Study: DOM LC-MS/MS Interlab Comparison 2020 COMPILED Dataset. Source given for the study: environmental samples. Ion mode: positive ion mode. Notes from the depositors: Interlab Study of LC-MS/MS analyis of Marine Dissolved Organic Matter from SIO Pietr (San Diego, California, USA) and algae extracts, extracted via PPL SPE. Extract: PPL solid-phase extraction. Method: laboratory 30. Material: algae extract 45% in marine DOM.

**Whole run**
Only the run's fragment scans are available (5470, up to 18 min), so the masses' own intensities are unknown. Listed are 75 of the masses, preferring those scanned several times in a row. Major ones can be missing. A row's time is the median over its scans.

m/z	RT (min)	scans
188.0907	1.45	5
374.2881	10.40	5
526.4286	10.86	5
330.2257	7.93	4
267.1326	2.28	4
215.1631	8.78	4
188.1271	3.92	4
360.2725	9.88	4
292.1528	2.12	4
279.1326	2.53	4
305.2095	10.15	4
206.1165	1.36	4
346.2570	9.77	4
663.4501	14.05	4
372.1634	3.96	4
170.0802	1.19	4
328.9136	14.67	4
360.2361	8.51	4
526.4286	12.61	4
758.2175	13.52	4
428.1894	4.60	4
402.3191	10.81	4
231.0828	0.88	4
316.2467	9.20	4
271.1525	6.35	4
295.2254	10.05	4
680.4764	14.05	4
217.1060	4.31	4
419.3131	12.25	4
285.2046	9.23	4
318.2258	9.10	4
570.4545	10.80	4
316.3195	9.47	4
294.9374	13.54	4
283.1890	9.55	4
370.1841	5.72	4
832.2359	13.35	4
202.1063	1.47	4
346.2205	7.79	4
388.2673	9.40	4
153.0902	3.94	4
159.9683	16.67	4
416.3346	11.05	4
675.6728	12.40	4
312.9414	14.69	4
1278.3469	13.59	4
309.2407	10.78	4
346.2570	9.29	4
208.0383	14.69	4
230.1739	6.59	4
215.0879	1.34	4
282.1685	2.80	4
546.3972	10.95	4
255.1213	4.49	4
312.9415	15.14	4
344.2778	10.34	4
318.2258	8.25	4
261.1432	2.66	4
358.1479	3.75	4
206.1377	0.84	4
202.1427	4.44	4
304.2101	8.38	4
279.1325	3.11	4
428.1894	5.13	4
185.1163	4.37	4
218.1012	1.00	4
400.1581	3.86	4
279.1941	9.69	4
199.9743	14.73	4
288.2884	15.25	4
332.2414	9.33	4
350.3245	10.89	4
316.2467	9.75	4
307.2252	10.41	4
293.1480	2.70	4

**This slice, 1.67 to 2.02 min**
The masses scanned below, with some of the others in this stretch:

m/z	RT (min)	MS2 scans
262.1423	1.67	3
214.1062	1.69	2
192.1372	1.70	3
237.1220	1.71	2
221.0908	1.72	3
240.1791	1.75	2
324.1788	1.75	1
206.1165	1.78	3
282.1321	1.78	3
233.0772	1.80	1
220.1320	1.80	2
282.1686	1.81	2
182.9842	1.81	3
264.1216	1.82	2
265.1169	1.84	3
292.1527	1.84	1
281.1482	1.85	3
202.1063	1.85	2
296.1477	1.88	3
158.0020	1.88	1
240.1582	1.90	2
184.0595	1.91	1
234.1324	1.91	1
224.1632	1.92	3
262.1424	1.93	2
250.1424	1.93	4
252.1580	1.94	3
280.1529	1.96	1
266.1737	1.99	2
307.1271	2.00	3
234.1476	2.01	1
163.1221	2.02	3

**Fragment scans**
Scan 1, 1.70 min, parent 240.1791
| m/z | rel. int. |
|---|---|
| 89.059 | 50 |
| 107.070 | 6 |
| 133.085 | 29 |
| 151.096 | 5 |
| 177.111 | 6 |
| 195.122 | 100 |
Precursor loses C2H7N to 195.122. [M+NH4]+ of C10H22O5, probably 3,6,9,12-Tetraoxatetradecan-1-ol, CCOCCOCCOCCOCCO. Class: Organooxygen compounds.
Possible structures for C10H22O5 [M+NH4]+ (probability):
3,6,9,12-Tetraoxatetradecan-1-ol, CCOCCOCCOCCOCCO 0.73
something else 0.27

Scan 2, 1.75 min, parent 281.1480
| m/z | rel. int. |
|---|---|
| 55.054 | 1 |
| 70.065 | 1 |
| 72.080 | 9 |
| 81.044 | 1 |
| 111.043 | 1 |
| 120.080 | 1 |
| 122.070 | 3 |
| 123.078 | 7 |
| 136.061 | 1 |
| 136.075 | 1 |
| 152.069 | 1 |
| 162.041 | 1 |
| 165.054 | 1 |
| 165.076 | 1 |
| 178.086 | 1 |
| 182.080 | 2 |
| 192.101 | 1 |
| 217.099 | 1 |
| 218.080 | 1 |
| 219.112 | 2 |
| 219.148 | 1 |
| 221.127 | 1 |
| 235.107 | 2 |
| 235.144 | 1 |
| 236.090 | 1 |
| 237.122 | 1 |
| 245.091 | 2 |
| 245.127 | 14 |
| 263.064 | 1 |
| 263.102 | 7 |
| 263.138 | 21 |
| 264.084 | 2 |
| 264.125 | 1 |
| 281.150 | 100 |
Precursor loses H2O to 263.138, 2 H2O to 245.127, C2H6O to 235.107. Fragments with one fitting formula: 72.080 C4H10N+. Tentative formulas, best first: C14H21N2O4+ 0.91. If right, neutral C14H20N2O4, [M+H]+. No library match.

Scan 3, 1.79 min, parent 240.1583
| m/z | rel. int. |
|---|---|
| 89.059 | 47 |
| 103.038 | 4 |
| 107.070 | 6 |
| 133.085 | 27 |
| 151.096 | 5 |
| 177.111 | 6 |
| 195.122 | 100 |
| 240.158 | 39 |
Ion formula probably C13H22NO3+. A better scan would help confirm this.

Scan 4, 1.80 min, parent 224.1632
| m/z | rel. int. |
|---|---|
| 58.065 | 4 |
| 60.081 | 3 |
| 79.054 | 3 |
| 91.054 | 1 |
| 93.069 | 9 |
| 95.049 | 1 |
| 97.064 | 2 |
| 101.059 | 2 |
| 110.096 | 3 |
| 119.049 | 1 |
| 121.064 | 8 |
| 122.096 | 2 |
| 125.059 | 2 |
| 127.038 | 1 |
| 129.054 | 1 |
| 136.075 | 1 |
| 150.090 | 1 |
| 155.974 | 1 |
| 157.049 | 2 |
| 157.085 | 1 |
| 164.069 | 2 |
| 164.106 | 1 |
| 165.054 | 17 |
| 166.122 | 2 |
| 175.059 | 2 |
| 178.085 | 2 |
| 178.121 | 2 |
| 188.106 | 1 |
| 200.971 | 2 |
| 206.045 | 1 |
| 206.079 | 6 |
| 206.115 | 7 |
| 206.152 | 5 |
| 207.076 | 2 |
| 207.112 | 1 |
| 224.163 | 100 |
Precursor loses H2O to 206.152, C2H6O to 178.121. Ion formula probably C13H22NO2+. A better scan would help confirm this.

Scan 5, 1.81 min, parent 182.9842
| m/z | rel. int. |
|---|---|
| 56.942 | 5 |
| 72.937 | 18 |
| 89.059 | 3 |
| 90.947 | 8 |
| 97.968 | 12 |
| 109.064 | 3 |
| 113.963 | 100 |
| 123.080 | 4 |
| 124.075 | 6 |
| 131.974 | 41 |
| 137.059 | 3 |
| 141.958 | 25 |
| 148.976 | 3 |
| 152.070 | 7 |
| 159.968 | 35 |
Likely inorganic or metal-containing ion.

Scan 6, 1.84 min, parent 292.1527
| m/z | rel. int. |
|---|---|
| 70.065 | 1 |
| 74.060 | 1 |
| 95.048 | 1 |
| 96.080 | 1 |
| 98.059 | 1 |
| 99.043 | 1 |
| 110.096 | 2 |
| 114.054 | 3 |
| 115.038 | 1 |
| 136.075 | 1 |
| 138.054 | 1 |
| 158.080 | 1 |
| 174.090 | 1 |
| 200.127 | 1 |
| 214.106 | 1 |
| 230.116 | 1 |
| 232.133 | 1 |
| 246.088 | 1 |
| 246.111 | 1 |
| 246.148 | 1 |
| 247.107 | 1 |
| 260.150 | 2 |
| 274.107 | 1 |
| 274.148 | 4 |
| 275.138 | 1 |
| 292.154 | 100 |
Precursor loses CH2O2 to 246.148, C2H6O to 246.111, C2H4O2 to 232.133, C6H6 to 214.106. Ion formula probably C16H22NO4+.

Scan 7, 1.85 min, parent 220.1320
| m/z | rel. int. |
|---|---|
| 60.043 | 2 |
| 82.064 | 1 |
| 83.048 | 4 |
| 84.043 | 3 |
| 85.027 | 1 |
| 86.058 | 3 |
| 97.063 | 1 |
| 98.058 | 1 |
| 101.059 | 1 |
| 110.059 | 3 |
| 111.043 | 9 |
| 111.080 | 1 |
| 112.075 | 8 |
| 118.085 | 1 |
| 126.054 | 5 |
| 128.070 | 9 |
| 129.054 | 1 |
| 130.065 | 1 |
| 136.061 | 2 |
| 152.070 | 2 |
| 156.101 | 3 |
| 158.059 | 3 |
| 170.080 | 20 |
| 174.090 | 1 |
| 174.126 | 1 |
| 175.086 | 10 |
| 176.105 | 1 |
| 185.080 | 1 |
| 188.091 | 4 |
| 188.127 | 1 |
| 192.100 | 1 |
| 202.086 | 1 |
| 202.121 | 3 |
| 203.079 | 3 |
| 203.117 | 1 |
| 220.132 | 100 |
Precursor loses H2O to 202.121. Likely formula C13H17NO2 ([M+H]+, ion C13H18NO2+).

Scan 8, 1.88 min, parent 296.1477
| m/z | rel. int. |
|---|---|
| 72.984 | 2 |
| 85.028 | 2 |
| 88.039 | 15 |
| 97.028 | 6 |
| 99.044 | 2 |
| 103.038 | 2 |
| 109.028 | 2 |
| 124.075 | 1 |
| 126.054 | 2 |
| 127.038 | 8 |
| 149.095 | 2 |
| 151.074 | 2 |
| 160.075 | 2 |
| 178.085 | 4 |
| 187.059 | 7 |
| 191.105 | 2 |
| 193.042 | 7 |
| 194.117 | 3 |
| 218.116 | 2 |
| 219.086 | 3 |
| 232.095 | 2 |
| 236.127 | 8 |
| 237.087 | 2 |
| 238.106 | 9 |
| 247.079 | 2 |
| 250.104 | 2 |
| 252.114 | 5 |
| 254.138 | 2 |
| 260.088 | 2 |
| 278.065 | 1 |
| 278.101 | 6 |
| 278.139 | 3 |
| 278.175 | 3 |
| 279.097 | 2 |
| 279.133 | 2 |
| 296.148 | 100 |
Precursor loses C2H2O to 254.138, C2H4O2 to 236.127. Likely formula C15H21NO5 ([M+H]+, ion C15H22NO5+).

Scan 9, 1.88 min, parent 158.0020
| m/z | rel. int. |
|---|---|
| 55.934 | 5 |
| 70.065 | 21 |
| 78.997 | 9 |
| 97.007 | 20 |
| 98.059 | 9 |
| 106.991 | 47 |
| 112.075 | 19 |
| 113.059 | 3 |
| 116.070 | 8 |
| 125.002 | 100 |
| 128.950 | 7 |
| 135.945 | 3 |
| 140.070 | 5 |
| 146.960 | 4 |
No formula scored well. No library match.

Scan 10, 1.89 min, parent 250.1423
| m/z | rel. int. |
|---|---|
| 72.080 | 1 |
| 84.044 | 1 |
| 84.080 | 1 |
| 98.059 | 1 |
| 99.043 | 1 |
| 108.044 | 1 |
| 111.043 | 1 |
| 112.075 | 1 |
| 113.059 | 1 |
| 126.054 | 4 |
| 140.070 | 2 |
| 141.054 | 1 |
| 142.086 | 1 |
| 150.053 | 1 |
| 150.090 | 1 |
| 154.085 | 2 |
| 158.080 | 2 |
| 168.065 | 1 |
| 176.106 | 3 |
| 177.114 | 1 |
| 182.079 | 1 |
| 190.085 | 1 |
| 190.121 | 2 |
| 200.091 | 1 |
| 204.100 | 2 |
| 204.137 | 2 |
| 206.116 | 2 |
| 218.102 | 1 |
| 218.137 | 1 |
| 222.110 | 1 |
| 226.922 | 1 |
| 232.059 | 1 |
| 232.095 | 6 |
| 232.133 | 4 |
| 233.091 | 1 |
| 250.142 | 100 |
Precursor loses H2O to 232.133, CH2O2 to 204.137, C2H6O to 204.100, C2H4O2 to 190.121. Composition C14H20NO3+; not identified further.

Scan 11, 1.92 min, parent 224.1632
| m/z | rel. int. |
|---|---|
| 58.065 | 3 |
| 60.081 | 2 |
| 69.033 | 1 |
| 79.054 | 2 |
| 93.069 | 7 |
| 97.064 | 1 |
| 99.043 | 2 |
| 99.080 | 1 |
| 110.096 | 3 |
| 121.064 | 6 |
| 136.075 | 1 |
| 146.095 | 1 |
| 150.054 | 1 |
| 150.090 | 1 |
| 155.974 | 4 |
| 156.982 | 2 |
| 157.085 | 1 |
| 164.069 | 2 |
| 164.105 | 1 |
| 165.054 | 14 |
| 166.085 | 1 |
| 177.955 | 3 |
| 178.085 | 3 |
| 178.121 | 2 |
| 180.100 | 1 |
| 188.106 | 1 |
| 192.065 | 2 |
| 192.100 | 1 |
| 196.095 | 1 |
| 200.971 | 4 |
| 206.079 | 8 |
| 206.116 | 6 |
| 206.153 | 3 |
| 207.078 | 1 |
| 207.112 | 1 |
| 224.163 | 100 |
Precursor loses H2O to 206.153, C2H6O to 178.121. Ion formula probably C13H22NO2+. A better scan would help confirm this.

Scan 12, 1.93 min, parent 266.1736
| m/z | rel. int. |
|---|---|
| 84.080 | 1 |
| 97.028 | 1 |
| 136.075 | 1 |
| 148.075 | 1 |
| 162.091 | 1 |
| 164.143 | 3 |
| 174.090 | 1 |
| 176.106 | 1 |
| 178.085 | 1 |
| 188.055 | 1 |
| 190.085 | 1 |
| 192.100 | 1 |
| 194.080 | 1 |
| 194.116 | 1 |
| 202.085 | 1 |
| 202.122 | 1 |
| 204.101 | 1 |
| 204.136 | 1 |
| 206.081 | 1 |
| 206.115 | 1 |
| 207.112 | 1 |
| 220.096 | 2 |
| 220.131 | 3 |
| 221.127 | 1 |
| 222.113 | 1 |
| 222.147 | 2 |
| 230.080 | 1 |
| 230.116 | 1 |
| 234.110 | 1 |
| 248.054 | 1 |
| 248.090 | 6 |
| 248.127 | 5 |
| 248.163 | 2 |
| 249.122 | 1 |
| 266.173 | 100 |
Precursor loses H2O to 248.163, C2H6O to 220.131. Ion formula probably C15H24NO3+.

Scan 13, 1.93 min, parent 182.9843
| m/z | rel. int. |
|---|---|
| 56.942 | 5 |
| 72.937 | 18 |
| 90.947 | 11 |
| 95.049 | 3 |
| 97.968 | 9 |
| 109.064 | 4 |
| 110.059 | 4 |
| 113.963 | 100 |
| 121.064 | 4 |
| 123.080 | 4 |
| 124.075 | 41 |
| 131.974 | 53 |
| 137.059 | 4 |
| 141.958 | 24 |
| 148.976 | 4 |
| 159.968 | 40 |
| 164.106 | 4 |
Likely inorganic or metal-containing ion.

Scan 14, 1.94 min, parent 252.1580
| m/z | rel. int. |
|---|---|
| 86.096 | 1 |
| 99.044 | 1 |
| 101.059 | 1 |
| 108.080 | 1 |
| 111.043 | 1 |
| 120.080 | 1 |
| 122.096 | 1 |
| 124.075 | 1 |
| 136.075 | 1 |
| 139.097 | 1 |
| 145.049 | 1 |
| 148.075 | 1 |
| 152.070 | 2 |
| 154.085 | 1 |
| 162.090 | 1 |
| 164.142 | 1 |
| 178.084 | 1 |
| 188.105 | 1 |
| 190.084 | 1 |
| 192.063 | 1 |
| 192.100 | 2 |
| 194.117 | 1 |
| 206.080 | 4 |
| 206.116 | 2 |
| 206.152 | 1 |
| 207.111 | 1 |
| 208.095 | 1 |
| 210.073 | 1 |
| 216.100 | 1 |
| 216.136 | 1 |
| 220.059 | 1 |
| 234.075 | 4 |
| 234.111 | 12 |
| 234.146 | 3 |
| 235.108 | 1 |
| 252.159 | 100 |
Precursor loses H2O to 234.146, C2H6O to 206.116. Ion formula probably C14H22NO3+.

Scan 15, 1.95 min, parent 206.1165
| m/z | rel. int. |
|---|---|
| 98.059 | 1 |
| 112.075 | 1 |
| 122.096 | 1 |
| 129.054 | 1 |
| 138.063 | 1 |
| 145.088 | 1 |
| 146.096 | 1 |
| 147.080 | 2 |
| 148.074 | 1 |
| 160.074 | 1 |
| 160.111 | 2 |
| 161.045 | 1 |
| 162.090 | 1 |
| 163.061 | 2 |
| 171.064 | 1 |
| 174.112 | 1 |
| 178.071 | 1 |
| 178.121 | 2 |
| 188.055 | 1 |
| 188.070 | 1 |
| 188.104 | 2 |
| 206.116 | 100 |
Precursor loses CO to 178.121, CH2O2 to 160.111, C2H6O to 160.074, C2H4O2 to 146.096. Ion formula probably C12H16NO2+.

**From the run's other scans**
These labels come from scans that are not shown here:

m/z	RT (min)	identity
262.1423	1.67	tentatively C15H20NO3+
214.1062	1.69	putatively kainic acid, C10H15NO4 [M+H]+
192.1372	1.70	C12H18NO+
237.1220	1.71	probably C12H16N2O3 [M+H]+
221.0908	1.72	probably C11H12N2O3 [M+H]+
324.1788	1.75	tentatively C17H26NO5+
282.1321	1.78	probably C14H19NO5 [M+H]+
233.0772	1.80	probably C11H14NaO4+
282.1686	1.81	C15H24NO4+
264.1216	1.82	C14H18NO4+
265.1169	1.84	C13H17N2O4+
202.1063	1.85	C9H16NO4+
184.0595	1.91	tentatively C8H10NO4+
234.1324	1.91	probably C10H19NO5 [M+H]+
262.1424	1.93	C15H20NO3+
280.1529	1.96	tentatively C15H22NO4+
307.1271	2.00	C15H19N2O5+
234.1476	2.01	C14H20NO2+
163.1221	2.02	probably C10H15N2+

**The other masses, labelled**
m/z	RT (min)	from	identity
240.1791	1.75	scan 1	likely 3,6,9,12-Tetraoxatetradecan-1-ol, C10H22O5 [M+NH4]+, usually a lab contaminant
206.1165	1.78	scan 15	tentatively C12H16NO2+
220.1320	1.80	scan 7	probably C13H17NO2 [M+H]+
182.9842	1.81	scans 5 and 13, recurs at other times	probably an inorganic or metal-containing ion (perhaps background, or a peak's tail)
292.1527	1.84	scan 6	tentatively C16H22NO4+
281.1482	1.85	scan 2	unknown
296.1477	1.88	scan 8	probably C15H21NO5 [M+H]+
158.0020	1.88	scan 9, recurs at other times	unknown (perhaps background, or a peak's tail)
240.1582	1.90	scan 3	tentatively C13H22NO3+
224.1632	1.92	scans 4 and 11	tentatively C13H22NO2+
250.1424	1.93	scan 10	C14H20NO3+
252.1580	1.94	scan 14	tentatively C14H22NO3+
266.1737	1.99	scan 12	tentatively C15H24NO3+